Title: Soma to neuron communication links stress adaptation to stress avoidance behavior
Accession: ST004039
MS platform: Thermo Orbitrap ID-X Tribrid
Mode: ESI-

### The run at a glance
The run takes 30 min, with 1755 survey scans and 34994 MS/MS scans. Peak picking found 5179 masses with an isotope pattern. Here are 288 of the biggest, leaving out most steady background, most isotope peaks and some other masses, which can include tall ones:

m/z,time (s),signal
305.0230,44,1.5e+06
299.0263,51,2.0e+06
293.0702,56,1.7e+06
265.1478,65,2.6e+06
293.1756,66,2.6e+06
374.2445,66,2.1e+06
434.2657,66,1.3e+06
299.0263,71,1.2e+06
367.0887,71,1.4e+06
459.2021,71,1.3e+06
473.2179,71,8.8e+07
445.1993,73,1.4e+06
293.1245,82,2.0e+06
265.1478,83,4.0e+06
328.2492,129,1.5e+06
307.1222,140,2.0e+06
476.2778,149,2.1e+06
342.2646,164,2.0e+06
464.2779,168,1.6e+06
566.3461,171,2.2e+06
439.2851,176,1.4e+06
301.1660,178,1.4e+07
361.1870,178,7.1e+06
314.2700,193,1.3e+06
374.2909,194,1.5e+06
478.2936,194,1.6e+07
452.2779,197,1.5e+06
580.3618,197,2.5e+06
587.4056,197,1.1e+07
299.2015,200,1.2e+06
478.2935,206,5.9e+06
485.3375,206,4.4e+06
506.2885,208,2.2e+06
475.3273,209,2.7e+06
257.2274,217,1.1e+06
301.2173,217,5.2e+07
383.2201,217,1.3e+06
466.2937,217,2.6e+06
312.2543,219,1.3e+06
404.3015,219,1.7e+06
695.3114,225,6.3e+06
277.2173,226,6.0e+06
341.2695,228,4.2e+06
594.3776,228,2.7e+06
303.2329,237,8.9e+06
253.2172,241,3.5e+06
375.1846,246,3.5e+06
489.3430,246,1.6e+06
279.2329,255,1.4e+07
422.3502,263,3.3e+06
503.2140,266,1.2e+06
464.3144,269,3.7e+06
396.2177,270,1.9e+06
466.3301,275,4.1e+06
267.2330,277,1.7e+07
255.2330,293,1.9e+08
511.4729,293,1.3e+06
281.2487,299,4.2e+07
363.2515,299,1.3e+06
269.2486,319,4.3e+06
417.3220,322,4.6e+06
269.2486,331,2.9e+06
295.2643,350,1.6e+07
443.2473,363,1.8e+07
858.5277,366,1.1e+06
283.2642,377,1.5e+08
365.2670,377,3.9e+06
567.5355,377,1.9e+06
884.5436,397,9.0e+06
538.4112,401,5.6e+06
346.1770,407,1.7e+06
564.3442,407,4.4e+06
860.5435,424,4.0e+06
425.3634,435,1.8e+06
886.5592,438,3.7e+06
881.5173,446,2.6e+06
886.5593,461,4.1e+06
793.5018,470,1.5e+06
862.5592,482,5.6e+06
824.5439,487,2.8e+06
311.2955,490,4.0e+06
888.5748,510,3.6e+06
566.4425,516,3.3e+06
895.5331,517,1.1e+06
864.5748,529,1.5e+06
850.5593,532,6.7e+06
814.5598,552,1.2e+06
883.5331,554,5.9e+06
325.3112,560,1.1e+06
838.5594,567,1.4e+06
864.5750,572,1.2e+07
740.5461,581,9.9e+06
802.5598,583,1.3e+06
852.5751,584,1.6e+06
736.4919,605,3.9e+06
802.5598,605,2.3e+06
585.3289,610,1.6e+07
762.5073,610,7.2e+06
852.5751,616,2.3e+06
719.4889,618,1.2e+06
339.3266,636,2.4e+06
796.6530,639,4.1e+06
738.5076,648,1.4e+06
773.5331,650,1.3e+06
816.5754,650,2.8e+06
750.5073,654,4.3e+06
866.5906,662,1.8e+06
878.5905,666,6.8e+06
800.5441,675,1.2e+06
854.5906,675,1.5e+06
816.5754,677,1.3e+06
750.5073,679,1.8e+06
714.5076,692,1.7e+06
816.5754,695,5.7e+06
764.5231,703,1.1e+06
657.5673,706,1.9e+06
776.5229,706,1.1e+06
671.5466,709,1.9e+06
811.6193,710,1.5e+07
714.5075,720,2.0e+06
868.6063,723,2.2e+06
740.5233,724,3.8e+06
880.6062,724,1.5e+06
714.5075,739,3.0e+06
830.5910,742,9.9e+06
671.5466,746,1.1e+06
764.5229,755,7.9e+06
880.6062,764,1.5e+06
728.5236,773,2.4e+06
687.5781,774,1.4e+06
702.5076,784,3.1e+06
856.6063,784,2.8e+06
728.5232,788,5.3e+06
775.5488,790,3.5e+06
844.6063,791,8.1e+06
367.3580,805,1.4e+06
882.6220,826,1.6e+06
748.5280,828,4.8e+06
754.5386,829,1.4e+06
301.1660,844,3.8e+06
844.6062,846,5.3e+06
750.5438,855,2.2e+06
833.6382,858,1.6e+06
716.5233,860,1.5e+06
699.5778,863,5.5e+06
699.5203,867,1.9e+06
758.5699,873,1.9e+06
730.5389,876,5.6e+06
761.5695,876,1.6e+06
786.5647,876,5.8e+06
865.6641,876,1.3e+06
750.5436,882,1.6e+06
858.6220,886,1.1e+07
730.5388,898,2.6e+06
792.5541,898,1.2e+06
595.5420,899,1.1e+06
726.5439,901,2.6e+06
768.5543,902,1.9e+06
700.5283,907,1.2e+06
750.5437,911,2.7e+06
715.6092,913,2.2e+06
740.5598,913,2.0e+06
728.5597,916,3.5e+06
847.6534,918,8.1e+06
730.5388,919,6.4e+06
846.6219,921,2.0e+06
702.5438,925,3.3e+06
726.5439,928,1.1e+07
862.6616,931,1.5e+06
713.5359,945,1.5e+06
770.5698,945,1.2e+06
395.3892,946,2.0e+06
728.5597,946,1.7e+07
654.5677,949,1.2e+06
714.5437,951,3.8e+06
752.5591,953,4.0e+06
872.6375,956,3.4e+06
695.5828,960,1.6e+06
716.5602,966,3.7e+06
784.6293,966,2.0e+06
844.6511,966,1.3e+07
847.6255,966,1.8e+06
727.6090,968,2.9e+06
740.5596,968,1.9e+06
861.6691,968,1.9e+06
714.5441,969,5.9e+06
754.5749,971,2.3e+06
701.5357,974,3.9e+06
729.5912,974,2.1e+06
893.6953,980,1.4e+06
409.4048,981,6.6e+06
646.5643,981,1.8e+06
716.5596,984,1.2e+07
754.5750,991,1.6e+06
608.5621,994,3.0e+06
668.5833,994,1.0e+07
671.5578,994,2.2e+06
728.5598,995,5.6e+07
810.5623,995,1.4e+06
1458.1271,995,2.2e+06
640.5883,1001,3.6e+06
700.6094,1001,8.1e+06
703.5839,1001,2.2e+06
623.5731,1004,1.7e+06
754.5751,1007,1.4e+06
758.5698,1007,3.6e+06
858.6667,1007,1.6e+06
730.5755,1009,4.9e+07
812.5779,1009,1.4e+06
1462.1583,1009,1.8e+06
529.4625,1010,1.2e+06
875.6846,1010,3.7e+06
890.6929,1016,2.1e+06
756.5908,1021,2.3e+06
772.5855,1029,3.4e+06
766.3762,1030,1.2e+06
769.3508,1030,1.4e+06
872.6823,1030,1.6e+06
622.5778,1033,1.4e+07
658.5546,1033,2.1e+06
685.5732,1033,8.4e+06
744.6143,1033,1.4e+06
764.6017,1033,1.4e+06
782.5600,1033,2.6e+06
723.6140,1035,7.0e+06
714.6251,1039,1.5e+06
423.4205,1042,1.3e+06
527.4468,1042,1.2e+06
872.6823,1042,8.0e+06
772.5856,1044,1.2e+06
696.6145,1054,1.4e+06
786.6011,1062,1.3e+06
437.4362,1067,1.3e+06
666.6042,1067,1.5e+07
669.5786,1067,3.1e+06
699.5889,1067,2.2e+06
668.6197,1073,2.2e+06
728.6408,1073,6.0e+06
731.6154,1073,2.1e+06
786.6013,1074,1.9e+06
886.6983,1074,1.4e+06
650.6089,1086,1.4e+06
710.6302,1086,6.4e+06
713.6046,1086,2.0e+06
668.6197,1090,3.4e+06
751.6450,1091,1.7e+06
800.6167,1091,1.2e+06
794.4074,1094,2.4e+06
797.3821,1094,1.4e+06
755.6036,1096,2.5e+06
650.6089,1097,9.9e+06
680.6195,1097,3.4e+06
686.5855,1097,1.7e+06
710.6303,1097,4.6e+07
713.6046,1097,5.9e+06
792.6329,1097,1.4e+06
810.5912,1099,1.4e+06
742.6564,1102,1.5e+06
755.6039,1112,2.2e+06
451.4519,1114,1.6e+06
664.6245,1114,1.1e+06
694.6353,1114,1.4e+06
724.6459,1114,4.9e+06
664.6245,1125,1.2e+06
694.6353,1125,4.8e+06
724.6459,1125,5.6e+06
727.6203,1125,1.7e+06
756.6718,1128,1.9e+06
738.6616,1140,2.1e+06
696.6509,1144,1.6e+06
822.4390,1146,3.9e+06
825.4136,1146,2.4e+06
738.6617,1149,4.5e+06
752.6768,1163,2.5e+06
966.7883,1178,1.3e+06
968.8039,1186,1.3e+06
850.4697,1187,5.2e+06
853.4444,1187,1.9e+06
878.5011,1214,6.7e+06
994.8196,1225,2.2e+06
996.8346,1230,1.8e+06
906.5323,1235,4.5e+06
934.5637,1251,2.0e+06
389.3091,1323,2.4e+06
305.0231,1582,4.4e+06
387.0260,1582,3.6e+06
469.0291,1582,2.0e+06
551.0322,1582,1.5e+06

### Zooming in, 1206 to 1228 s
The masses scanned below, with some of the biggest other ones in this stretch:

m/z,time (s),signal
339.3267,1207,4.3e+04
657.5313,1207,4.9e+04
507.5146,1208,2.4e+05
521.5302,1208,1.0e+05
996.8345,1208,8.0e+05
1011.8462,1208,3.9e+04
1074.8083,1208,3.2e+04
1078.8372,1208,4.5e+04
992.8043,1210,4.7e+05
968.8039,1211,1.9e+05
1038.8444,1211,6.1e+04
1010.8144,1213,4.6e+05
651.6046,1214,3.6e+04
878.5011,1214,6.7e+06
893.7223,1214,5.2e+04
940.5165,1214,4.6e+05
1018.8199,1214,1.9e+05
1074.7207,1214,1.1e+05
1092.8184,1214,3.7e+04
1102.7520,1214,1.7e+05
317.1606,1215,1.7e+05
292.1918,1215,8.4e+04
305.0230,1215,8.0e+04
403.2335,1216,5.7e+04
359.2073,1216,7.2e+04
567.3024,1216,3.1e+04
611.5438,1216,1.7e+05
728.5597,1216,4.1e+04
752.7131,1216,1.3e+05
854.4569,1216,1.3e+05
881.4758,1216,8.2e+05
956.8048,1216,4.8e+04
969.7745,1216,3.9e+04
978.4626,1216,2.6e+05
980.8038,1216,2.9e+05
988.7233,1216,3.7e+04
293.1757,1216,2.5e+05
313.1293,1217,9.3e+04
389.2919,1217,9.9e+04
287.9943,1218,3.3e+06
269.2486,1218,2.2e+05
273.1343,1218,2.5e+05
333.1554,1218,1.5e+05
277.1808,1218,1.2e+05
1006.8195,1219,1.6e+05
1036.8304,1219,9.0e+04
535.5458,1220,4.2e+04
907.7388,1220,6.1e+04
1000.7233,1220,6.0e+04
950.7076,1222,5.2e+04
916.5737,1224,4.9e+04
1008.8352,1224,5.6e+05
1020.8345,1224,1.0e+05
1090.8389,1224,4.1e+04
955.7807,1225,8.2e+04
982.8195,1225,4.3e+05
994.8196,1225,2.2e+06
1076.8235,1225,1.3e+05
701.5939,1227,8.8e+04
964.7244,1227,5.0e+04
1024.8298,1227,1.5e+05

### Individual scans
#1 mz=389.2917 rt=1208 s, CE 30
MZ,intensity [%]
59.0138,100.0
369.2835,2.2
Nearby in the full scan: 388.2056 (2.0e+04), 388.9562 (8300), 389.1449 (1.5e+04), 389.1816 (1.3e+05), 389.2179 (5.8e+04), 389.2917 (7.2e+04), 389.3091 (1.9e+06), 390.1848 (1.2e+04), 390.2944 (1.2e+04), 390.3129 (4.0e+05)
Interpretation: Composition C21H41O6-; not identified further. A better scan would help confirm this. Estimated probability 0.95. The spectrum may be mixed.
Assigned peaks: m/z 59.0138 C2H3O2-

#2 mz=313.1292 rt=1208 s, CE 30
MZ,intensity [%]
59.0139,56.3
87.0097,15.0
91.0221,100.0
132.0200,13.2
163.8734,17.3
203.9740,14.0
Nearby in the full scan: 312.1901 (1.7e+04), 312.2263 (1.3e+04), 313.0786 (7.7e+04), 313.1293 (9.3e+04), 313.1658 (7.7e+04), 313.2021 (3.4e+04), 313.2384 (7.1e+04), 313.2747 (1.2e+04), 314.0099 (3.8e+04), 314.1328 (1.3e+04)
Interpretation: Composition C15H21O7-; not identified further. This ion alone may not settle the call. Some main peaks are unassigned, so the spectrum may be mixed. The spectrum may be mixed.

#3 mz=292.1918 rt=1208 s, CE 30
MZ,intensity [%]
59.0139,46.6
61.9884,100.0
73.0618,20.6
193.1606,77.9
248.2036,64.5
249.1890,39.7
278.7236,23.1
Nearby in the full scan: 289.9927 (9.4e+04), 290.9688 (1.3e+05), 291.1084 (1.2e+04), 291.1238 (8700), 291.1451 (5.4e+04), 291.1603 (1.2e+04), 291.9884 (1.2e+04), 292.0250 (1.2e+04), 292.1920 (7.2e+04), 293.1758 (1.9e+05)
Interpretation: Tentative composition C17H26NO3-. A better scan would help confirm this. Estimated probability 0.78.
Assigned peaks: m/z 59.0139 C2H3O2-; m/z 193.1606 C13H21O- (C4H5NO2 lost)

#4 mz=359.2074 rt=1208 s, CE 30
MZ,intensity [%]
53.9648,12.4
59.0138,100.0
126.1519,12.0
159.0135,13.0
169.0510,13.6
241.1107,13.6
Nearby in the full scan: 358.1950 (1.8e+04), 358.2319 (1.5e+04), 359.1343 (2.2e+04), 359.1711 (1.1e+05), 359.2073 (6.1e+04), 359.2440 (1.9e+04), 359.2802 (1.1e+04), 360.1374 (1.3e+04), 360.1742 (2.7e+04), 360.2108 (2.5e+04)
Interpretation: Composition C18H31O7-; not identified further. A better scan would help confirm this. Estimated probability 0.94. The spectrum may be mixed.
Assigned peaks: m/z 59.0138 C2H3O2-; m/z 169.0510 C8H9O4-

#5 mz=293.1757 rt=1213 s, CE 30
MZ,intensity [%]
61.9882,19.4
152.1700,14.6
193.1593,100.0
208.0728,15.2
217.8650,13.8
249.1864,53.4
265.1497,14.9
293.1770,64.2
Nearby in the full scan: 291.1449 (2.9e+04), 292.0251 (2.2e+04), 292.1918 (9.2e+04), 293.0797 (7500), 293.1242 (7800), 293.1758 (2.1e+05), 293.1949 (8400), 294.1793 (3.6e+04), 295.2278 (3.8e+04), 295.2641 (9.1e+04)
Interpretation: Composition C17H25O4-; not identified further. A better scan would help confirm this. Estimated probability 0.98.
Assigned peaks: m/z 193.1593 C13H21O-; m/z 249.1864 C16H25O2- (CO2 lost); m/z 293.1770 precursor

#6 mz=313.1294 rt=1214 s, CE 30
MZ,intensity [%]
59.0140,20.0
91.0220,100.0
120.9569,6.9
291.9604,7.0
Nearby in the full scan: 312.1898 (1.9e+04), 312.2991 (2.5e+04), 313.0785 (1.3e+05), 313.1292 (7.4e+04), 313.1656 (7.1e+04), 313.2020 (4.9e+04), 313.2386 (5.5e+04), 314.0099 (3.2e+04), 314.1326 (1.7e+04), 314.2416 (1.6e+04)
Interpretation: Tentative composition C15H21O7-. This ion alone may not settle the call. Some main peaks are unassigned, so the spectrum may be mixed. The spectrum may be mixed.

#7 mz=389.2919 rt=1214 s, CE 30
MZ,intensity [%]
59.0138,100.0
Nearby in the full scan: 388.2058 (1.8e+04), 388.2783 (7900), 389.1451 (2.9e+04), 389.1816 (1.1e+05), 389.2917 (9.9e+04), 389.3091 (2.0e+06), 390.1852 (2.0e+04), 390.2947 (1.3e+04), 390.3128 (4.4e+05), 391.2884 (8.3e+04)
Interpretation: Composition C21H41O6-; not identified further. A better scan would help confirm this. Estimated probability 0.95. The spectrum may be mixed.
Assigned peaks: m/z 59.0138 C2H3O2-

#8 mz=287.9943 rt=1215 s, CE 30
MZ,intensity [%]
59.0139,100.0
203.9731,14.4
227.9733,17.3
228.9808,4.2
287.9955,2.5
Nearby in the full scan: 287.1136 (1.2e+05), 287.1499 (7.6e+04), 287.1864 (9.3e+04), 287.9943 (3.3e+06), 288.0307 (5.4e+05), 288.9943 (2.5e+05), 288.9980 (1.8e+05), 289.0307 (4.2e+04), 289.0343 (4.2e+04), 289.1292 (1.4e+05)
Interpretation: Losses from the precursor: C2H4O2 to 227.9733. Ranked ion formulas (unconfirmed): C8H8N3O5P2- 0.68. If right, neutral C8H9N3O5P2, [M-H]-. Under C8H8N3O5P2-: fragment formulas: 227.9733 C6H4N3O3P2-, 203.9731 C4H4N3O3P2-, 59.0139 C2H3O2-.

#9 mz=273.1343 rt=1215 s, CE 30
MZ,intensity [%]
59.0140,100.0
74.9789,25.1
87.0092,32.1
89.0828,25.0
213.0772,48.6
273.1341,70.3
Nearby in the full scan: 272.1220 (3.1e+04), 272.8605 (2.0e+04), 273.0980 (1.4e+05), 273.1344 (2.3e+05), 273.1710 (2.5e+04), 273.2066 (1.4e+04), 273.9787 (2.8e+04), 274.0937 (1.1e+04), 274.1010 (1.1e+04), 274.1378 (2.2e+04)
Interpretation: Tentative composition C13H21O6-. Estimated probability 0.72.
Assigned peaks: m/z 59.0140 C2H3O2-; m/z 87.0092 C3H3O3-; m/z 213.0772 C10H13O5- (C3H8O lost); m/z 273.1341 precursor

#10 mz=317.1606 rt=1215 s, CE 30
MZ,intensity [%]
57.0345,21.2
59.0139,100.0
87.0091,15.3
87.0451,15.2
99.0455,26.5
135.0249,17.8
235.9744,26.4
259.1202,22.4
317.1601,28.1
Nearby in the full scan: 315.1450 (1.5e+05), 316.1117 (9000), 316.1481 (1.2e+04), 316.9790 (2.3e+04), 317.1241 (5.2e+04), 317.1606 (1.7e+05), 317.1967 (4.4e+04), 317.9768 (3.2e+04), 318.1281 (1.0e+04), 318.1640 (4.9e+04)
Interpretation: Tentative composition C15H25O7-. Estimated probability 0.84.
Assigned peaks: m/z 57.0345 C3H5O-; m/z 59.0139 C2H3O2-; m/z 87.0091 C3H3O3-; m/z 87.0451 C4H7O2-; m/z 99.0455 C5H7O2-; m/z 317.1601 precursor

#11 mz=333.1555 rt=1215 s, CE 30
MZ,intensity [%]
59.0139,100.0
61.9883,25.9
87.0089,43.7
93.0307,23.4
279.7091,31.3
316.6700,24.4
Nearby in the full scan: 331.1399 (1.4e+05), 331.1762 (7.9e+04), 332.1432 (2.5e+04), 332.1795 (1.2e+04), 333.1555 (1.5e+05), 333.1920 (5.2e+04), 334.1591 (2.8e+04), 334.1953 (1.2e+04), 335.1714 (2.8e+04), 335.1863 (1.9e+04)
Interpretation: Tentative composition C15H25O8-. Estimated probability 0.63.
Assigned peaks: m/z 59.0139 C2H3O2-; m/z 87.0089 C3H3O3-

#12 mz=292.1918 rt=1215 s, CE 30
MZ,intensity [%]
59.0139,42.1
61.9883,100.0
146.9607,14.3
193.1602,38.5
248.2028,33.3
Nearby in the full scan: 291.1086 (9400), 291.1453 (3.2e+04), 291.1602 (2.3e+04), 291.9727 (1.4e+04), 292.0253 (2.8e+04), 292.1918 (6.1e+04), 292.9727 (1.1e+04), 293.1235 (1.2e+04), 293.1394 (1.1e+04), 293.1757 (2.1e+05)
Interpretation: Tentative composition C17H26NO3-. A better scan would help confirm this. Estimated probability 0.78.
Assigned peaks: m/z 59.0139 C2H3O2-; m/z 193.1602 C13H21O- (C4H5NO2 lost); m/z 248.2028 C16H26NO- (CO2 lost)

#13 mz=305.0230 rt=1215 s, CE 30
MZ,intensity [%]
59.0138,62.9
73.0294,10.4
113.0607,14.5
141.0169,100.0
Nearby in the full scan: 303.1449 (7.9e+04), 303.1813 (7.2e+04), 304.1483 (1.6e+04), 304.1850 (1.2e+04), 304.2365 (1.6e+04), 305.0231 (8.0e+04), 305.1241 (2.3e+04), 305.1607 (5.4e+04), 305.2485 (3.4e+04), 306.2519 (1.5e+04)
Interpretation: Likely salt cluster ion: C8H12O8Na3-. Estimated probability 0.97. The spectrum may be mixed.

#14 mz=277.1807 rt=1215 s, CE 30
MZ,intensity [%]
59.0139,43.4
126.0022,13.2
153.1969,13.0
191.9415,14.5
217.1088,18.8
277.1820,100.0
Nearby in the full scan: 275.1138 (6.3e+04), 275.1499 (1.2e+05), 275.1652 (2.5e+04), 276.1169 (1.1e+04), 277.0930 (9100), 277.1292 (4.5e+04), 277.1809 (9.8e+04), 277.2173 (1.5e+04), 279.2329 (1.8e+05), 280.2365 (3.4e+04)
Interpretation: Composition C17H25O3-; not identified further.

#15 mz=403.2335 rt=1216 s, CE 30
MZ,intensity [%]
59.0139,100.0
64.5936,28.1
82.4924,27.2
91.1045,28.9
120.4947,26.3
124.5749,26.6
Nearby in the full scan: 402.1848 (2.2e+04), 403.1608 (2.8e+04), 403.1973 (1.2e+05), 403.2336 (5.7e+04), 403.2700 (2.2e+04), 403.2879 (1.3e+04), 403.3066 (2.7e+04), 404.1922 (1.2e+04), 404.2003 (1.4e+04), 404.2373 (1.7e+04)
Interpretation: Composition C20H35O8-; not identified further. A better scan would help confirm this. The spectrum may be mixed.

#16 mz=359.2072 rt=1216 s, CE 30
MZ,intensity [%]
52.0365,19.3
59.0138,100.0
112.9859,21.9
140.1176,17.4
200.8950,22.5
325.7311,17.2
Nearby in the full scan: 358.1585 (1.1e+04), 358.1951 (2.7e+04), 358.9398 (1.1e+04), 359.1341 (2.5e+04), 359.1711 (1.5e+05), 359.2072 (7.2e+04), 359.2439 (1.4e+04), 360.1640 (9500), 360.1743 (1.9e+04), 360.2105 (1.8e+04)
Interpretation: Tentative composition C18H31O7-. A better scan would help confirm this. Estimated probability 0.85. The spectrum may be mixed.
Assigned peaks: m/z 59.0138 C2H3O2-

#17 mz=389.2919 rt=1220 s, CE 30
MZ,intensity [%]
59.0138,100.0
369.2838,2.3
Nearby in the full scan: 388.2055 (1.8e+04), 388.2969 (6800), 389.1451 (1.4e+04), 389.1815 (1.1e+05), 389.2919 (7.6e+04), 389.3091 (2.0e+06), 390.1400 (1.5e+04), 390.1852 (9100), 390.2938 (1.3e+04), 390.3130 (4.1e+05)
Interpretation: Composition C21H41O6-; not identified further. A better scan would help confirm this. Estimated probability 0.96. The spectrum may be mixed.
Assigned peaks: m/z 59.0138 C2H3O2-

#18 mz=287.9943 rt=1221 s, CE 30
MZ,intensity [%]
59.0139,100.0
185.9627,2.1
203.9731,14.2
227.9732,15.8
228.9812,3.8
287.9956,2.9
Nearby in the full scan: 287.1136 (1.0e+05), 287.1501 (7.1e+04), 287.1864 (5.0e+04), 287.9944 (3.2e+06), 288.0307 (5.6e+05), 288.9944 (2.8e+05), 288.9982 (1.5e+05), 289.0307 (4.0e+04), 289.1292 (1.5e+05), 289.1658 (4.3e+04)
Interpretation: Losses from the precursor: C2H4O2 to 227.9732. Ranked ion formulas (unconfirmed): C6H11NO8PS- 0.39.

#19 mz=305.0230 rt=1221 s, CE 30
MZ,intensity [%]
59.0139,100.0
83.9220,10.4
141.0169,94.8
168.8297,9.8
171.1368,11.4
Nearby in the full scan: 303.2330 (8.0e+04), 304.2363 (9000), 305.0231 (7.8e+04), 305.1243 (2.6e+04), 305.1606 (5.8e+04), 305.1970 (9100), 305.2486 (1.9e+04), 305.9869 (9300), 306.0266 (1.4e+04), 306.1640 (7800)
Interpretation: Likely salt cluster ion: C8H12O8Na3-. A better scan would help confirm this. Estimated probability 0.95. The spectrum may be mixed.

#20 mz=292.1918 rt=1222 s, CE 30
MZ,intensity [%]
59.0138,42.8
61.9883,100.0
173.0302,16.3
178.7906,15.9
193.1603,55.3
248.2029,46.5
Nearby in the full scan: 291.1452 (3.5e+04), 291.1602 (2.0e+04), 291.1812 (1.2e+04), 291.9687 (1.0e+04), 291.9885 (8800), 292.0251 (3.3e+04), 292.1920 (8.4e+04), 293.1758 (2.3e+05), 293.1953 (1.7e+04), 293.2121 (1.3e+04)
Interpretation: Tentative composition C17H26NO3-. A better scan would help confirm this. Estimated probability 0.78.
Assigned peaks: m/z 59.0138 C2H3O2-; m/z 193.1603 C13H21O- (C4H5NO2 lost); m/z 248.2029 C16H26NO- (CO2 lost)

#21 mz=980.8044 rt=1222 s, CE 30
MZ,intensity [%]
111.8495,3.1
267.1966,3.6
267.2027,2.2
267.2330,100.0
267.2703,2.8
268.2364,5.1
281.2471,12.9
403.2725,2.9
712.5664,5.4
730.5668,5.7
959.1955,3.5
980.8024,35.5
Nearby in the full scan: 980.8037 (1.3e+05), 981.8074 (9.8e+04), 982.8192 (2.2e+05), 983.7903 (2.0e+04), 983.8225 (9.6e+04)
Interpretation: Tentative composition C58H111NO8P-. Estimated probability 0.69.
Assigned peaks: m/z 267.2330 C17H31O2-; m/z 712.5664 C41H79NO6P-; m/z 980.8024 precursor

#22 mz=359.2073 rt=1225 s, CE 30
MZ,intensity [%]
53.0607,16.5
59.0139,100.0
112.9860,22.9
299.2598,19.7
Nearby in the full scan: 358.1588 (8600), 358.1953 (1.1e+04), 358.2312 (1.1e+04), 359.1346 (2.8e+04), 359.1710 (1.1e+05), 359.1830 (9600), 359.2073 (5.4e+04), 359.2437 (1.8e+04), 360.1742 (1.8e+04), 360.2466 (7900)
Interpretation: Tentative composition C18H31O7-. Estimated probability 0.72. The spectrum may be mixed.
Assigned peaks: m/z 59.0139 C2H3O2-

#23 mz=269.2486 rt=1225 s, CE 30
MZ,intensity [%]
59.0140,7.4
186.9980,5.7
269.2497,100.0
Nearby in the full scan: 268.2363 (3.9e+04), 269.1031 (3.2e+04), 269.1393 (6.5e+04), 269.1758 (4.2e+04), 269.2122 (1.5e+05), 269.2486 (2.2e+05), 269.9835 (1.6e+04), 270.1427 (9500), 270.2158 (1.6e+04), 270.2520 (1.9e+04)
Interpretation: Composition C17H33O2-; not identified further. A better scan would help confirm this. Estimated probability 0.93. The spectrum may be mixed.
Assigned peaks: m/z 59.0140 C2H3O2-; m/z 269.2497 precursor

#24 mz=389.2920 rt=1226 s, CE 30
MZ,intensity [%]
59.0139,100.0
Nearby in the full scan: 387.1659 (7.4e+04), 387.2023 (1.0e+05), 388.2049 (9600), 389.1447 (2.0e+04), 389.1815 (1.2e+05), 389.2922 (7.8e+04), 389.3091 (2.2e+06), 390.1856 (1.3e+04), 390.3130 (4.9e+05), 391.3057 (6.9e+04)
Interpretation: Composition C21H41O6-; not identified further. A better scan would help confirm this. Estimated probability 0.95. The spectrum may be mixed.
Assigned peaks: m/z 59.0139 C2H3O2-

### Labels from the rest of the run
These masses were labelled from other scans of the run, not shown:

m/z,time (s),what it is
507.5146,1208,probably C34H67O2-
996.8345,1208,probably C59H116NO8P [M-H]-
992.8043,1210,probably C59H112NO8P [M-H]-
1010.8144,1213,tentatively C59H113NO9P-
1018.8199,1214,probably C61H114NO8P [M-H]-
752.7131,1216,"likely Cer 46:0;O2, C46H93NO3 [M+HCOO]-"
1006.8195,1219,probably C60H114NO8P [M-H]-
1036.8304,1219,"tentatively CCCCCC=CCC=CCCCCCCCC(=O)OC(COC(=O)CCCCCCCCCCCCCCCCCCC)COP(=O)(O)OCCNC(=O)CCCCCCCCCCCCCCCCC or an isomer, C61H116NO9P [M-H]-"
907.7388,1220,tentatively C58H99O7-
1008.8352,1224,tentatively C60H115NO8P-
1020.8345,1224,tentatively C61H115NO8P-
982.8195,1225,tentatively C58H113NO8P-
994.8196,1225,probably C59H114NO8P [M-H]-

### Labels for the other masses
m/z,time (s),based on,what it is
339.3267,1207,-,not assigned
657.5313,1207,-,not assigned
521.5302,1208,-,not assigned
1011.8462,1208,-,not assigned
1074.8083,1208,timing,probably [M-H+CH3COONa]- of the molecule that gives 992.8043 (C59H112NO8P)
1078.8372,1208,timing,probably [M-H+CH3COONa]- of the molecule that gives 996.8345 (C59H116NO8P)
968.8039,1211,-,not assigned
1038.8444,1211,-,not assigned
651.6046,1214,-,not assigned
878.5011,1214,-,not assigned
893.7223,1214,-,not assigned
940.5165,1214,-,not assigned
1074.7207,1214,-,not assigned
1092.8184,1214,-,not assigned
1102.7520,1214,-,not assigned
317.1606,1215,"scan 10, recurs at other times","tentatively C15H25O7- (perhaps background, or a peak's tail)"
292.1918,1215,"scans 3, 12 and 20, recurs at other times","tentatively C17H26NO3- (perhaps background, or a peak's tail)"
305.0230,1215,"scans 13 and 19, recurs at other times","probably a salt cluster ion (perhaps background, or a peak's tail)"
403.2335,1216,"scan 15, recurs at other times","probably C20H35O8- (the spectrum may be mixed) (perhaps background, or a peak's tail)"
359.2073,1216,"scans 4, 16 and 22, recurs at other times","probably C18H31O7- (the spectrum may be mixed) (perhaps background, or a peak's tail)"
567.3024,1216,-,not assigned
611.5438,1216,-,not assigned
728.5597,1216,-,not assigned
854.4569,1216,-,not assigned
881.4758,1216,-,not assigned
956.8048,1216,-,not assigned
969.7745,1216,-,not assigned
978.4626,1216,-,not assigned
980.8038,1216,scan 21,tentatively C58H111NO8P-
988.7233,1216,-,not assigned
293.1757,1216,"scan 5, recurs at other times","probably C17H25O4- (perhaps background, or a peak's tail)"
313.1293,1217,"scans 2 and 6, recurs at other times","probably C15H21O7- (the spectrum may be mixed) (perhaps background, or a peak's tail)"
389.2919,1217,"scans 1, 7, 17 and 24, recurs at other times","probably C21H41O6- (the spectrum may be mixed) (perhaps background, or a peak's tail)"
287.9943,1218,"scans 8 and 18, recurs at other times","not assigned (perhaps background, or a peak's tail)"
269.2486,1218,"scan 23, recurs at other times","probably C17H33O2- (the spectrum may be mixed) (perhaps background, or a peak's tail)"
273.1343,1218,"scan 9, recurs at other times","tentatively C13H21O6- (perhaps background, or a peak's tail)"
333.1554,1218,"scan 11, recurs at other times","tentatively C15H25O8- (perhaps background, or a peak's tail)"
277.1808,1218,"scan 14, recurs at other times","probably C17H25O3- (perhaps background, or a peak's tail)"
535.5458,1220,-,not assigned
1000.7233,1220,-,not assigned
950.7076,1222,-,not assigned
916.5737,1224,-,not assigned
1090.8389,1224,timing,probably [M-H+CH3COONa]- of the molecule that gives 1008.8352 (tentatively C60H116NO8P)
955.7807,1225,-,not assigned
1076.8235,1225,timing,probably [M-H+CH3COONa]- of the molecule that gives 994.8196 (C59H114NO8P)
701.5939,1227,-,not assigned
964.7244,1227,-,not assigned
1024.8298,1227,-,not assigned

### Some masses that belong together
- At 1208 s, 2 masses probably come from one molecule, C59H116NO8P: 996.8345 [M-H]- and 1078.8372 [M-H+CH3COONa]-.
- At 1210 s, 2 masses probably come from one molecule, C59H112NO8P: 992.8043 [M-H]- and 1074.8083 [M-H+CH3COONa]-.
- At 1224 s, 2 masses probably come from one molecule, C60H116NO8P: 1008.8352 [M-H]- and 1090.8389 [M-H+CH3COONa]-.
- At 1225 s, 2 masses probably come from one molecule, C59H114NO8P: 994.8196 [M-H]- and 1076.8235 [M-H+CH3COONa]-.